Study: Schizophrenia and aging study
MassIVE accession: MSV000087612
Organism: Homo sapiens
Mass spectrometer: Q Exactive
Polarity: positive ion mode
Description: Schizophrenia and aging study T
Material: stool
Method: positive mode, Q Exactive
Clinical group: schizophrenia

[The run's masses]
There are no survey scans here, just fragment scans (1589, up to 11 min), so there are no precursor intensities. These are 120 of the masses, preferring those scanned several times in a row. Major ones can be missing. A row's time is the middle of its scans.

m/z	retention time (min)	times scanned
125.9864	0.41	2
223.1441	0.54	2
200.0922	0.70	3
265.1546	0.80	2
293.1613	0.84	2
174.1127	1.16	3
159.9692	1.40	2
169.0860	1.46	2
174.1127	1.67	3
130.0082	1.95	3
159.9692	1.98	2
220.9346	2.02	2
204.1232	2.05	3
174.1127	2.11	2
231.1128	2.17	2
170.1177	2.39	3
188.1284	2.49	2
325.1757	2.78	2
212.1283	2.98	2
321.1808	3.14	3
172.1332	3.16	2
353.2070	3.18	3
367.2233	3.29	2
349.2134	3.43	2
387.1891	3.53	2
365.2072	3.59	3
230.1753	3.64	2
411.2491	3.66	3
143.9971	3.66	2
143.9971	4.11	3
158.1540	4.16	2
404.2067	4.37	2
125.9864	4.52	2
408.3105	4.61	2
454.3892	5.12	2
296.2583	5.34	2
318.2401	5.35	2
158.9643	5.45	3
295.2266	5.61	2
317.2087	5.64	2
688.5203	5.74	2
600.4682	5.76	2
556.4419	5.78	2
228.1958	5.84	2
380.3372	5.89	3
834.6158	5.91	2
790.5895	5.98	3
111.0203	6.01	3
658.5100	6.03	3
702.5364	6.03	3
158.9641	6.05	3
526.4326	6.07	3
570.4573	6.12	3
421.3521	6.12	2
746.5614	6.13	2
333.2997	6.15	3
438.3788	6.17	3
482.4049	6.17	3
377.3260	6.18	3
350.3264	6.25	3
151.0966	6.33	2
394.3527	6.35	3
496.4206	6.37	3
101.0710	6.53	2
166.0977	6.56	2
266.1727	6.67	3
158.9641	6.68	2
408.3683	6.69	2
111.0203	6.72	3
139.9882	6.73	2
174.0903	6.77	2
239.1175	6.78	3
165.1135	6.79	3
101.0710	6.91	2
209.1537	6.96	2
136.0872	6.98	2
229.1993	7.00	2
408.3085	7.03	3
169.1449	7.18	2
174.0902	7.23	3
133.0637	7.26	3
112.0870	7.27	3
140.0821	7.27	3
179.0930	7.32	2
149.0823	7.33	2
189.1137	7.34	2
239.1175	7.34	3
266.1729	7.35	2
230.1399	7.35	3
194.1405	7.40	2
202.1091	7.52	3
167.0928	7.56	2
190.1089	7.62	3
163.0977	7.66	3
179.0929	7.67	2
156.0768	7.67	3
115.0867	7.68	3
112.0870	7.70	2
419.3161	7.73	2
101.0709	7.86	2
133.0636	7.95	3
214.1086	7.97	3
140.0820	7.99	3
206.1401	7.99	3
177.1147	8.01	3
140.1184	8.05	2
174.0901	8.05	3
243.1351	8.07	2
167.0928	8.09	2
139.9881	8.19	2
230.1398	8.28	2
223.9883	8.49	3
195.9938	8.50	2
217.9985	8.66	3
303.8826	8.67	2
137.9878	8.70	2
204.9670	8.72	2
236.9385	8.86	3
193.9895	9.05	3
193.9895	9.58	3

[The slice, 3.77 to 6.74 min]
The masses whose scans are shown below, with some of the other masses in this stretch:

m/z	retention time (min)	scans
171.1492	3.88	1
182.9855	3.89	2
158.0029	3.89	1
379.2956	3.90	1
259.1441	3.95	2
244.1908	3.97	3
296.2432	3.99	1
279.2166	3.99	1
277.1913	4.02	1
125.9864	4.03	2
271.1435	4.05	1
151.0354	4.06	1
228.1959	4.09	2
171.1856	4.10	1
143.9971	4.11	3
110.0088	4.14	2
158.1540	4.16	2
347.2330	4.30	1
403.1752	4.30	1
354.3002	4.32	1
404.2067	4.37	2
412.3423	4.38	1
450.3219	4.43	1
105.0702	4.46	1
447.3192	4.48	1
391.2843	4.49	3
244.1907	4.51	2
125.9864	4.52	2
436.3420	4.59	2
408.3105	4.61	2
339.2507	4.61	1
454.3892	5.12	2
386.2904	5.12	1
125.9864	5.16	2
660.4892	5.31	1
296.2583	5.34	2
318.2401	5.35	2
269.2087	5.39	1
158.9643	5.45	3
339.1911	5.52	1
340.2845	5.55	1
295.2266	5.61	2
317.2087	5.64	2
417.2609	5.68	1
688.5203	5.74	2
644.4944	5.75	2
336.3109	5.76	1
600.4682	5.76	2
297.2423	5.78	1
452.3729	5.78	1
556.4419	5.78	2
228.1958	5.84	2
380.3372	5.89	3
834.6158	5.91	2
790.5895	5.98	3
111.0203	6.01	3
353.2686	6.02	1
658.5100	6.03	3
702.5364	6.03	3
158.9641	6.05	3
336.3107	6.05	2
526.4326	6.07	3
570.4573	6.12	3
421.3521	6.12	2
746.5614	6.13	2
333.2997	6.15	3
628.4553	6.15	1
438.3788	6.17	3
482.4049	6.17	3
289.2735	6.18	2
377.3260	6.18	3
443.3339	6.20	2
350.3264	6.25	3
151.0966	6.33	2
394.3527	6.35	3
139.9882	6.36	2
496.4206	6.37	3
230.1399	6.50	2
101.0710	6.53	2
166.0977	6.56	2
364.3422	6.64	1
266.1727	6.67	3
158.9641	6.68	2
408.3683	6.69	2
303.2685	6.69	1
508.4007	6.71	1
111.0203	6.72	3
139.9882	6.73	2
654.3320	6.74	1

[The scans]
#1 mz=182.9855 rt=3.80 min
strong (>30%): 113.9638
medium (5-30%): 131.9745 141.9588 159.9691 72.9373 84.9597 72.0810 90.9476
Reads as inorganic or metal-containing ion.

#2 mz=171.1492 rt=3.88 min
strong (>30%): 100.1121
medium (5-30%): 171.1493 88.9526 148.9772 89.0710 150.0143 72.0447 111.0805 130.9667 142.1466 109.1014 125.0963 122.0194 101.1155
Ion C9H19N2O+, likely [M+H]+ of C9H18N2O; structure open.
Assigned peaks:
- 171.1493 C9H19N2O+ (precursor)
- 125.0963 C8H13O+
- 111.0805 C7H11O+
- 109.1014 C8H13+
- 100.1121 C6H14N+
- 89.0710 C3H9N2O+
- 72.0447 C3H6NO+

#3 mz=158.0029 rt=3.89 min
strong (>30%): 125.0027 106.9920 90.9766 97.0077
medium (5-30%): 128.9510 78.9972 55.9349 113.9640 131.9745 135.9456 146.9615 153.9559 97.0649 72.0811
Unknown.

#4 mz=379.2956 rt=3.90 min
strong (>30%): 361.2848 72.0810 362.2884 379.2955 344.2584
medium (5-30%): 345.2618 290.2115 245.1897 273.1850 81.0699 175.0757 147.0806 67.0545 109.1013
Ion C22H39N2O3+, likely [M+H]+ of C22H38N2O3; structure open.
Assigned peaks:
- 379.2955 C22H39N2O3+ (precursor)
- 361.2848 C22H37N2O2+
- 344.2584 C22H34NO2+
- 290.2115 C18H28NO2+
- 245.1897 C17H25O+
- 175.0757 C11H11O2+
- 147.0806 C10H11O+
- 109.1013 C8H13+
- 81.0699 C6H9+
- 72.0810 C4H10N+
- 67.0545 C5H7+

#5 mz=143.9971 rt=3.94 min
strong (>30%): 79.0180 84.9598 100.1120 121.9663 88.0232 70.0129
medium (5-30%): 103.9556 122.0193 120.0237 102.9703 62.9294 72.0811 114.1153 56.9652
Small ions: 79.0180 C5H3O+.

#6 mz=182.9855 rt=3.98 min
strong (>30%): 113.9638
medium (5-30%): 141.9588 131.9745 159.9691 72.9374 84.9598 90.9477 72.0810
Reads as inorganic or metal-containing ion.

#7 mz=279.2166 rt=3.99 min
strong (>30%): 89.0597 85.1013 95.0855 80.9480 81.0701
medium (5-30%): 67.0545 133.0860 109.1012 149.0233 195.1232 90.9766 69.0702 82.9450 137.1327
Ion C14H31O5+, likely [M+H]+ of C14H30O5; structure open. Class: Organooxygen compounds.
Assigned peaks:
- 195.1232 C8H19O5+
- 137.1327 C10H17+
- 133.0860 C6H13O3+
- 109.1012 C8H13+
- 95.0855 C7H11+
- 89.0597 C4H9O2+
- 85.1013 C6H13+
- 81.0701 C6H9+
- 69.0702 C5H9+
- 67.0545 C5H7+
Chance of each structure for C14H30O5 [M+H]+:
- 2-[2-[2-(2-hexoxyethoxy)ethoxy]ethoxy]ethanol, CCCCCCOCCOCCOCCOCCO (in silico) (8%)
- 2-[2-[2-[2-(4-methylpentoxy)ethoxy]ethoxy]ethoxy]ethanol, CC(C)CCCOCCOCCOCCOCCO (8%)
- 2-[2-[2-[2-(3-methylpentoxy)ethoxy]ethoxy]ethoxy]ethanol, CCC(C)CCOCCOCCOCCOCCO (3%)
- something else (81%)

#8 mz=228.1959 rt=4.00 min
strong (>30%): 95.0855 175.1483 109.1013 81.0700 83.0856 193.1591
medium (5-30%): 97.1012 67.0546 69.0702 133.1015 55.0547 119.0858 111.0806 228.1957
Ion formula C13H26NO2+; adduct and structure open. Class: Fatty Acyls.
Assigned peaks:
- 228.1957 C13H26NO2+ (precursor)
- 193.1591 C13H21O+
- 175.1483 C13H19+
- 133.1015 C10H13+
- 119.0858 C9H11+
- 111.0806 C7H11O+
- 109.1013 C8H13+
- 97.1012 C7H13+
- 95.0855 C7H11+
- 83.0856 C6H11+
- 81.0700 C6H9+
- 69.0702 C5H9+
- 67.0546 C5H7+
- 55.0547 C4H7+

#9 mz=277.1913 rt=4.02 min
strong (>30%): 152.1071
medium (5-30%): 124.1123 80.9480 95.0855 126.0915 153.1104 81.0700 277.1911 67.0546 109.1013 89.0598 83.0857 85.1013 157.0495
Tentative composition C16H25N2O2+.
Assigned peaks:
- 277.1911 C16H25N2O2+ (precursor)
- 152.1071 C9H14NO+
- 126.0915 C7H12NO+
- 124.1123 C8H14N+
- 109.1013 C8H13+
- 95.0855 C7H11+
- 85.1013 C6H13+
- 83.0857 C6H11+
- 81.0700 C6H9+
- 67.0546 C5H7+

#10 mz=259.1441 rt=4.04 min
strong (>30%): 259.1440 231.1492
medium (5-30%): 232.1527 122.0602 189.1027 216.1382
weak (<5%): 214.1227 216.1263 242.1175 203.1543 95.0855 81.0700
Ion formula C15H19N2O2+; adduct and structure open.
Assigned peaks:
- 259.1440 C15H19N2O2+ (precursor)
- 242.1175 C15H16NO2+
- 231.1492 C14H19N2O+
- 216.1382 C14H18NO+
- 214.1227 C14H16NO+
- 203.1543 C13H19N2+
- 189.1027 C11H13N2O+
- 122.0602 C7H8NO+
- 95.0855 C7H11+
- 81.0700 C6H9+

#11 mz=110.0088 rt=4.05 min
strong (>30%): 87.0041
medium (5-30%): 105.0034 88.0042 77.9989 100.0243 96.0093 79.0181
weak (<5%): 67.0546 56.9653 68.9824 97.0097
Probably not a sample metabolite as such: magnesium adduct ion, MgC3H4NO2+.

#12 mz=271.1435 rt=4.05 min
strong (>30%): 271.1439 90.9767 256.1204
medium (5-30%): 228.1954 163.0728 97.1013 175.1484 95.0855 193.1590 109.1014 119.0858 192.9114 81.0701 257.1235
Small ions: 119.0858 C9H11+, 109.1014 C8H13+, 97.1013 C7H13+, 95.0855 C7H11+, 81.0701 C6H9+.

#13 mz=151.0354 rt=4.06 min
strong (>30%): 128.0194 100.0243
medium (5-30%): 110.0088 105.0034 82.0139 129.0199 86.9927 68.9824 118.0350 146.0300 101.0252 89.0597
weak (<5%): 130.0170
Probably not a sample metabolite as such: magnesium adduct ion, MgC5H7N2O2+.

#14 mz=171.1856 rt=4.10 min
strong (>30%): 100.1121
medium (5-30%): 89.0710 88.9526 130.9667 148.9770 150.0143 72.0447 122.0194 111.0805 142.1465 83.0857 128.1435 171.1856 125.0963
Ion C10H23N2+, likely [M+H]+ of C10H22N2; structure open.
Assigned peaks:
- 171.1856 C10H23N2+ (precursor)
- 128.1435 C8H18N+
- 100.1121 C6H14N+
- 83.0857 C6H11+

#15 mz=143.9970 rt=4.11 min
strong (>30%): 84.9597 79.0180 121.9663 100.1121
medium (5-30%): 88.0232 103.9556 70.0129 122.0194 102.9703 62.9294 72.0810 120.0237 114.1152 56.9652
Small ions: 79.0180 C5H3O+.

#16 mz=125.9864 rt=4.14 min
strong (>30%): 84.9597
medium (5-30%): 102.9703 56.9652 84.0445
Probably not a sample metabolite as such: calcium adduct ion, CaC3H4NO2+.

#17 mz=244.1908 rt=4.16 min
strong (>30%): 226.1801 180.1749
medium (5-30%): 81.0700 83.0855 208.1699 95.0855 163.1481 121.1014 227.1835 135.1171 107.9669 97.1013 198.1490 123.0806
Ion C13H26NO3+, likely [M+H]+ of C13H25NO3; structure open. Class: Fatty Acyls.
Assigned peaks:
- 226.1801 C13H24NO2+
- 208.1699 C13H22NO+
- 198.1490 C11H20NO2+
- 180.1749 C12H22N+
- 163.1481 C12H19+
- 135.1171 C10H15+
- 123.0806 C8H11O+
- 121.1014 C9H13+
- 97.1013 C7H13+
- 95.0855 C7H11+
- 83.0855 C6H11+
- 81.0700 C6H9+
Chance of each structure for C13H25NO3 [M+H]+:
- 13-amino-13-oxotridecanoic acid, NC(=O)CCCCCCCCCCCC(=O)O (in silico) (21%)
- something else (79%)

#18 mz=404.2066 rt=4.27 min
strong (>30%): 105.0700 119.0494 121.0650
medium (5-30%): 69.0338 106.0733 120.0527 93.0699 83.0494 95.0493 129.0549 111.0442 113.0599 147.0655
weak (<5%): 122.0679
Ion C22H30NO6+, likely [M+NH4]+ of C22H26O6; structure open.
Assigned peaks:
- 147.0655 C6H11O4+
- 129.0549 C6H9O3+
- 121.0650 C8H9O+
- 119.0494 C8H7O+
- 113.0599 C6H9O2+
- 111.0442 C6H7O2+
- 105.0700 C8H9+
- 95.0493 C6H7O+
- 93.0699 C7H9+
- 83.0494 C5H7O+
- 69.0338 C4H5O+
Chance of each structure for C22H26O6 [M+NH4]+:
- Cc1ccc(C2OC3COC(c4ccc(C)cc4)OC3C(C(O)CO)O2)cc1 (38%)
- Cc1ccc(C2OCC(C(O)C(O)C3COC(c4ccc(C)cc4)O3)O2)cc1 (7%)
- Cc1ccccc1C1OC2COC(c3ccccc3C)OC2C(C(O)CO)O1 (4%)
- Cc1ccc(C2OCC(C3OC(c4ccc(C)cc4)OC3C(O)CO)O2)cc1 (4%)
- Cc1cccc(C2OC3COC(c4cccc(C)c4)OC3C(C(O)CO)O2)c1 (3%)
- something else (44%)

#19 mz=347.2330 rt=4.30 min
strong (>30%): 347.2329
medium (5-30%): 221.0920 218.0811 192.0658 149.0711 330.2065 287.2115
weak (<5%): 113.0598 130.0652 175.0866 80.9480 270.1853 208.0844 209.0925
Ion C20H31N2O3+, likely [M+H]+ of C20H30N2O3; structure open.
Assigned peaks:
- 347.2329 C20H31N2O3+ (precursor)
- 330.2065 C20H28NO3+
- 287.2115 C18H27N2O+
- 270.1853 C18H24NO+
- 221.0920 C11H13N2O3+
- 218.0811 C12H12NO3+
- 209.0925 C10H13N2O3+
- 208.0844 C10H12N2O3+•
- 192.0658 C10H10NO3+
- 175.0866 C10H11N2O+
- 149.0711 C8H9N2O+
- 130.0652 C9H8N+
- 113.0598 C6H9O2+

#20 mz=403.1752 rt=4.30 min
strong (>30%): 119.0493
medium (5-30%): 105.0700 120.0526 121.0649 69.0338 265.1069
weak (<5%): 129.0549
Ion C22H27O7+, likely [M+H]+ of C22H26O7; structure open. Class: Benzene and substituted derivatives.
Assigned peaks:
- 265.1069 C14H17O5+
- 129.0549 C6H9O3+
- 121.0649 C8H9O+
- 119.0493 C8H7O+
- 105.0700 C8H9+
- 69.0338 C4H5O+
Chance of each structure for C22H26O7 [M+H]+:
- Cc1ccc(C2OC3COC(c4ccc(CO)cc4)OC3C(C(O)CO)O2)cc1 (in silico) (6%)
- Cc1ccc(C2OCC3OC(c4ccc(CO)cc4)OC(C(O)CO)C3O2)cc1 (in silico) (4%)
- Cc1ccc(C(=O)OCC(O)C(O)C(O)C2COC(c3ccc(C)cc3)O2)cc1 (in silico) (4%)
- something else (86%)

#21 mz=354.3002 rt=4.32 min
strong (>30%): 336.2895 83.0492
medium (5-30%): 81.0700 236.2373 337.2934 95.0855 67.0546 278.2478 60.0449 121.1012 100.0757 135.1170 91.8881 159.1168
Ion C21H40NO3+, likely [M+H]+ of C21H39NO3; structure open.
Assigned peaks:
- 336.2895 C21H38NO2+
- 278.2478 C18H32NO+
- 236.2373 C16H30N+
- 159.1168 C12H15+
- 135.1170 C10H15+
- 121.1012 C9H13+
- 100.0757 C5H10NO+
- 95.0855 C7H11+
- 83.0492 C5H7O+
- 81.0700 C6H9+
- 67.0546 C5H7+
- 60.0449 C2H6NO+

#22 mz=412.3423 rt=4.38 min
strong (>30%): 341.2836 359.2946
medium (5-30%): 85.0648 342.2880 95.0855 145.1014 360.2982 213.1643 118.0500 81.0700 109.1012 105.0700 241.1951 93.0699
Ion formula C24H46NO4+; adduct and structure open. Class: Steroids and steroid derivatives.
Assigned peaks:
- 359.2946 C24H39O2+
- 341.2836 C24H37O+
- 213.1643 C16H21+
- 145.1014 C11H13+
- 109.1012 C8H13+
- 105.0700 C8H9+
- 95.0855 C7H11+
- 93.0699 C7H9+
- 85.0648 C5H9O+
- 81.0700 C6H9+

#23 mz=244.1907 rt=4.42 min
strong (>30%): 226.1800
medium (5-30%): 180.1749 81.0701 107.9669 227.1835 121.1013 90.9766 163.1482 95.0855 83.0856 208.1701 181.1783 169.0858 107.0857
Ion C13H26NO3+, likely [M+H]+ of C13H25NO3; structure open. Class: Fatty Acyls.
Assigned peaks:
- 226.1800 C13H24NO2+
- 208.1701 C13H22NO+
- 180.1749 C12H22N+
- 163.1482 C12H19+
- 121.1013 C9H13+
- 107.0857 C8H11+
- 95.0855 C7H11+
- 83.0856 C6H11+
- 81.0701 C6H9+
Chance of each structure for C13H25NO3 [M+H]+:
- 13-amino-13-oxotridecanoic acid, NC(=O)CCCCCCCCCCCC(=O)O (in silico) (13%)
- N-Undecanoylglycine, CCCCCCCCCCC(=O)NCC(=O)O (5%)
- something else (82%)

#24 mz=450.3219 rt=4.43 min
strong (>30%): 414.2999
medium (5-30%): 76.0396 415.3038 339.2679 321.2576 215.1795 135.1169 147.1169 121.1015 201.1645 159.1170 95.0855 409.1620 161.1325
Formula C26H43NO5, ion [M+H]+. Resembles Glycoursodeoxycholic acid (CC(CCC(=O)NCC(=O)O)C1CCC2C3C(O)CC4CC(O)CCC4(C)C3CCC12C) but not peak for peak; possibly an isomer. The spectrum does not separate it from glycodeoxycholic acid (CC(CCC(=O)NCC(=O)O)C1CCC2C3CCC4CC(O)CCC4(C)C3CC(O)C12C). Class: Lipids and lipid-like molecules / Steroids and steroid derivatives.
Assigned peaks:
- 414.2999 C26H40NO3+
- 339.2679 C24H35O+
- 321.2576 C24H33+
- 215.1795 C16H23+
- 201.1645 C15H21+
- 161.1325 C12H17+
- 159.1170 C12H15+
- 147.1169 C11H15+
- 135.1169 C10H15+
- 121.1015 C9H13+
- 95.0855 C7H11+
- 76.0396 C2H6NO2+

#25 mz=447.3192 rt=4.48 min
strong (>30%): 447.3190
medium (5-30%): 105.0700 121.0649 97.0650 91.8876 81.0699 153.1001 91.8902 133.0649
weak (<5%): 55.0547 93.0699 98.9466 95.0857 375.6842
Small ions: 121.0649 C8H9O+, 105.0700 C8H9+, 97.0650 C6H9O+, 95.0857 C7H11+, 93.0699 C7H9+, 81.0699 C6H9+, 55.0547 C4H7+.

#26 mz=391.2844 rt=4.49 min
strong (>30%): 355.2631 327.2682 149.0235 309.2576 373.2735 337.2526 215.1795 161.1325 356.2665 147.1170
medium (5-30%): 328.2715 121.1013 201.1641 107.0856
Level 2: 12-Ketolithocholic acid | C24H38O4 | [M+H]+ | CC(CCC(=O)O)C1CCC2C3CCC4CC(O)CCC4(C)C3CC(=O)C12C. Class: Lipids and lipid-like molecules > Steroids and steroid derivatives.
Assigned peaks:
- 373.2735 C24H37O3+
- 355.2631 C24H35O2+
- 337.2526 C24H33O+
- 327.2682 C23H35O+
- 309.2576 C23H33+
- 215.1795 C16H23+
- 201.1641 C15H21+
- 161.1325 C12H17+
- 147.1170 C11H15+
- 121.1013 C9H13+
- 107.0856 C8H11+

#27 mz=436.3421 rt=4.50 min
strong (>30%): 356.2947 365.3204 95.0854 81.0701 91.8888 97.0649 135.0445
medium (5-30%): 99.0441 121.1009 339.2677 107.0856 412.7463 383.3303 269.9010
Ion formula C26H46NO4+; adduct and structure open.
Assigned peaks:
- 356.2947 C24H38NO+
- 339.2677 C24H35O+
- 135.0445 C8H7O2+
- 121.1009 C9H13+
- 107.0856 C8H11+
- 99.0441 C5H7O2+
- 97.0649 C6H9O+
- 95.0854 C7H11+
- 81.0701 C6H9+

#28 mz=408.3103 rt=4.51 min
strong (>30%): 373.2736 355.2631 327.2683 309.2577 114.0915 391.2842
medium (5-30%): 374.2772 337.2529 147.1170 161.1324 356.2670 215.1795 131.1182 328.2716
Ion formula C24H42NO4+; adduct and structure open. Class: Steroids and steroid derivatives.
Assigned peaks:
- 391.2842 C24H39O4+
- 373.2736 C24H37O3+
- 355.2631 C24H35O2+
- 337.2529 C24H33O+
- 327.2683 C23H35O+
- 309.2577 C23H33+
- 215.1795 C16H23+
- 161.1324 C12H17+
- 147.1170 C11H15+

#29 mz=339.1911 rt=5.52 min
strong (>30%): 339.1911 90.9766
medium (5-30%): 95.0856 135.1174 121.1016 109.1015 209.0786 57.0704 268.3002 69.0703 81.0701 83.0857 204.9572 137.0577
Small ions: 135.1174 C10H15+, 121.1016 C9H13+, 109.1015 C8H13+, 95.0856 C7H11+, 83.0857 C6H11+, 81.0701 C6H9+, 69.0703 C5H9+, 57.0704 C4H9+.

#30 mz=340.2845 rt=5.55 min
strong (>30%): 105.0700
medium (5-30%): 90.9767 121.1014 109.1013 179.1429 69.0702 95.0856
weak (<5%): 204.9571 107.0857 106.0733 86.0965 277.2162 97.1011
Tentative composition C20H38NO3+.
Assigned peaks:
- 277.2162 C18H29O2+
- 179.1429 C12H19O+
- 121.1014 C9H13+
- 109.1013 C8H13+
- 107.0857 C8H11+
- 105.0700 C8H9+
- 97.1011 C7H13+
- 95.0856 C7H11+
- 69.0702 C5H9+
Chance of each structure for C20H34O3 [M+NH4]+:
- CCCCCc1oc(CCCCCCCCC(=O)O)c(C)c1C (8%)
- 9-(5-hexyl-3-methylfuran-2-yl)nonanoic acid, CCCCCCc1cc(C)c(CCCCCCCCC(=O)O)o1 (6%)
- something else (86%)

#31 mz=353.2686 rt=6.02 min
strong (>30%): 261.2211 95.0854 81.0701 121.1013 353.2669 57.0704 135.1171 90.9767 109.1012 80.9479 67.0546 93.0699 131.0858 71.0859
Probably MG 18:3, C21H36O4, as [M+H]+.
Assigned peaks:
- 353.2669 C21H37O4+ (precursor)
- 261.2211 C18H29O+
- 135.1171 C10H15+
- 131.0858 C10H11+
- 121.1013 C9H13+
- 109.1012 C8H13+
- 95.0854 C7H11+
- 93.0699 C7H9+
- 81.0701 C6H9+
- 71.0859 C5H11+
- 67.0546 C5H7+
- 57.0704 C4H9+

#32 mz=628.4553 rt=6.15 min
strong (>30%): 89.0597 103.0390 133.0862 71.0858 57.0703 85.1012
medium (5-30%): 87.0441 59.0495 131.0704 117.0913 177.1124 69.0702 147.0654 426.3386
Small ions: 147.0654 C6H11O4+, 133.0862 C6H13O3+, 131.0704 C6H11O3+, 117.0913 C6H13O2+, 103.0390 C4H7O3+, 89.0597 C4H9O2+, 87.0441 C4H7O2+, 85.1012 C6H13+, 71.0858 C5H11+, 69.0702 C5H9+, 59.0495 C3H7O+, 57.0703 C4H9+. Formula candidates: C31H67NO9P+ 0.38.

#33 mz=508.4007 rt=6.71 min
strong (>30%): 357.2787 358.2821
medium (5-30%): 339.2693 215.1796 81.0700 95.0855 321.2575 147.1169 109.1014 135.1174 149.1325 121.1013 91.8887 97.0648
Ion C30H54NO5+, likely [M+NH4]+ of C30H50O5; structure open. Some main peaks are unassigned, so the spectrum may be mixed.

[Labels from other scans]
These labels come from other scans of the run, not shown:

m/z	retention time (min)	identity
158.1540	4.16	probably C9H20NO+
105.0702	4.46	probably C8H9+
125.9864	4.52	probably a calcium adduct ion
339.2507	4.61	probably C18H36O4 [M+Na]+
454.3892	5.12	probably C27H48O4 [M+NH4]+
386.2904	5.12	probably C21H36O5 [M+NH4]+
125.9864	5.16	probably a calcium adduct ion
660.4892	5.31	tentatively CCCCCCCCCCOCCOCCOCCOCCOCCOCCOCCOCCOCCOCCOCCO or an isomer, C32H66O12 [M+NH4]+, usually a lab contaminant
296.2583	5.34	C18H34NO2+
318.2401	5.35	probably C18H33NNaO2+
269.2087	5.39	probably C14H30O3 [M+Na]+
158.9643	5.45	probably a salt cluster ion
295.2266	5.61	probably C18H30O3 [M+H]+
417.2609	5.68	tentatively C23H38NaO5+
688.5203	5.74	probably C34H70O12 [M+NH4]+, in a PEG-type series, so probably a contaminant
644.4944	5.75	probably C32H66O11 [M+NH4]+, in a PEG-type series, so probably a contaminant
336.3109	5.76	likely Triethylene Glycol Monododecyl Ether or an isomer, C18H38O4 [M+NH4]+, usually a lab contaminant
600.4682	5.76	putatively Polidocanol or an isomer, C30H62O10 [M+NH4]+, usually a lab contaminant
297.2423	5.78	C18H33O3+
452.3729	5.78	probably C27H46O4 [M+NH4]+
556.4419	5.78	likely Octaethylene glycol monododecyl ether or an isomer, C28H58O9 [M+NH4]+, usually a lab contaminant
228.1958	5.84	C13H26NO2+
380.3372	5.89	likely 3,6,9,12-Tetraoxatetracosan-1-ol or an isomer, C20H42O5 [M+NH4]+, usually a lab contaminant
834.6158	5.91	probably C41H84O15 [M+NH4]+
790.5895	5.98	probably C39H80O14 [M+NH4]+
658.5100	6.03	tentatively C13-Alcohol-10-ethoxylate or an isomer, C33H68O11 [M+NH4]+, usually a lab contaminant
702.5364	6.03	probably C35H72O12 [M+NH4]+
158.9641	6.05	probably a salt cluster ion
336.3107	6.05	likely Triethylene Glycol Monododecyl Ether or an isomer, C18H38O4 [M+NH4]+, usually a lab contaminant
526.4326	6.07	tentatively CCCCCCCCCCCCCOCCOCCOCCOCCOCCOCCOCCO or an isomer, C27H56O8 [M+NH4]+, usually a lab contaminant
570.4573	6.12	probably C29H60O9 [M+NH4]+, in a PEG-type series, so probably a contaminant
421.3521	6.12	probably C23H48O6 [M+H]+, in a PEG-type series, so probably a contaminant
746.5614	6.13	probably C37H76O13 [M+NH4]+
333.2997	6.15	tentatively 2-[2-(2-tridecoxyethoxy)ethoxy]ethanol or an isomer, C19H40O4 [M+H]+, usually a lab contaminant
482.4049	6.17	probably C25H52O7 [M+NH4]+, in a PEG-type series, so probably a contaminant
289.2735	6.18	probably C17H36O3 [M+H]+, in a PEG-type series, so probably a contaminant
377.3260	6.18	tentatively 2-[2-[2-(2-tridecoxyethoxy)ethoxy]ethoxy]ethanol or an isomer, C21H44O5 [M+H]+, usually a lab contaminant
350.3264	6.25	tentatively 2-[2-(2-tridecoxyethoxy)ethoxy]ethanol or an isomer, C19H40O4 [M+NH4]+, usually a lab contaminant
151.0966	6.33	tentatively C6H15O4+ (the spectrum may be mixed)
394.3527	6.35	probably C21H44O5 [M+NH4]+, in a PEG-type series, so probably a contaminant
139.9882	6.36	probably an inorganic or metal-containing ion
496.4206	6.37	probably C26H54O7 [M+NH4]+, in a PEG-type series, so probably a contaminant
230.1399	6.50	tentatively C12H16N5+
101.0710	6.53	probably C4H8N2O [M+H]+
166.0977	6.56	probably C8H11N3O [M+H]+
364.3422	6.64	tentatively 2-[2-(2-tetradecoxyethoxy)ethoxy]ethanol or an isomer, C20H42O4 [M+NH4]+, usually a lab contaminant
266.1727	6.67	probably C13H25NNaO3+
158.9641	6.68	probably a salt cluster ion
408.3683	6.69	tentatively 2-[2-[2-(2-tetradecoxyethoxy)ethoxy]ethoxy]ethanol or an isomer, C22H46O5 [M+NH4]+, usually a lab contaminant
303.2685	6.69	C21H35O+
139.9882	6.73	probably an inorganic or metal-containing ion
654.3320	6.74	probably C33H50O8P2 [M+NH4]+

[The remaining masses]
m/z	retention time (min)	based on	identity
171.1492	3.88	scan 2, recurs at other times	probably C9H18N2O [M+H]+ (perhaps background, or a peak's tail)
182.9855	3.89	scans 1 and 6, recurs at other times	probably an inorganic or metal-containing ion (perhaps background, or a peak's tail)
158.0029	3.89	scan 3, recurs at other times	unknown (perhaps background, or a peak's tail)
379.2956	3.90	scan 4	probably C22H38N2O3 [M+H]+
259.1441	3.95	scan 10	C15H19N2O2+
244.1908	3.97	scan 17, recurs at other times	probably C13H25NO3 [M+H]+ (perhaps background, or a peak's tail)
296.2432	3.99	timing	probably [M+NH4]+ of the molecule that gives 279.2166 (C14H30O5)
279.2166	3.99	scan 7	probably C14H30O5 [M+H]+
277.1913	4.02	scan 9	tentatively C16H25N2O2+
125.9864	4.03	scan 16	probably a calcium adduct ion
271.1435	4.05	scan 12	unknown
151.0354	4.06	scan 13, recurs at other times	probably a magnesium adduct ion (perhaps background, or a peak's tail)
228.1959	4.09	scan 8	C13H26NO2+
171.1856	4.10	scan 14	probably C10H22N2 [M+H]+
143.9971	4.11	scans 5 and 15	unknown
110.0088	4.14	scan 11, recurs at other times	probably a magnesium adduct ion (perhaps background, or a peak's tail)
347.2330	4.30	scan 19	probably C20H30N2O3 [M+H]+
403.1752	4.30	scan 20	probably C22H26O7 [M+H]+
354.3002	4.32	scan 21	probably C21H39NO3 [M+H]+
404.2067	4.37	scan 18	probably C22H26O6 [M+NH4]+
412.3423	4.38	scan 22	C24H46NO4+
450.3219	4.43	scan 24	tentatively Glycoursodeoxycholic acid or an isomer, C26H43NO5 [M+H]+
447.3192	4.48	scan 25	unknown
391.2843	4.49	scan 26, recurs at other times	putatively 12-Ketolithocholic acid, C24H38O4 [M+H]+ (perhaps background, or a peak's tail)
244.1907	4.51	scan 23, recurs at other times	probably C13H25NO3 [M+H]+ (perhaps background, or a peak's tail)
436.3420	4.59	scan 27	C26H46NO4+
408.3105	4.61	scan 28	C24H42NO4+
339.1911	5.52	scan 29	unknown
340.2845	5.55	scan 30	tentatively C20H38NO3+
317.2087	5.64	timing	probably [M+Na]+ of the molecule that gives 295.2266 (C18H30O3)
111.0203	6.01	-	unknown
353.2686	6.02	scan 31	likely MG 18:3, C21H36O4 [M+H]+
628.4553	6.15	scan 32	unknown
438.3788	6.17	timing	probably [M+NH4]+ of the molecule that gives 421.3521 (C23H48O6), in a PEG-type series, so probably a contaminant
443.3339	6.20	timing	probably [M+Na]+ of the molecule that gives 421.3521 (C23H48O6), in a PEG-type series, so probably a contaminant
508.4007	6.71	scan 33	probably C30H50O5 [M+NH4]+ (the spectrum may be mixed)
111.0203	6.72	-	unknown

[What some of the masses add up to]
- At 3.99 min, 2 masses probably come from one molecule, C14H30O5: 279.2166 [M+H]+ and 296.2432 [M+NH4]+.
- At 5.61 min, 2 masses probably come from one molecule, C18H30O3: 295.2266 [M+H]+ and 317.2087 [M+Na]+.
- At 6.12 min, 3 masses probably come from one molecule, C23H48O6, in a PEG-type series, so probably a contaminant: 421.3521 [M+H]+, 443.3339 [M+Na]+ and 438.3788 [M+NH4]+.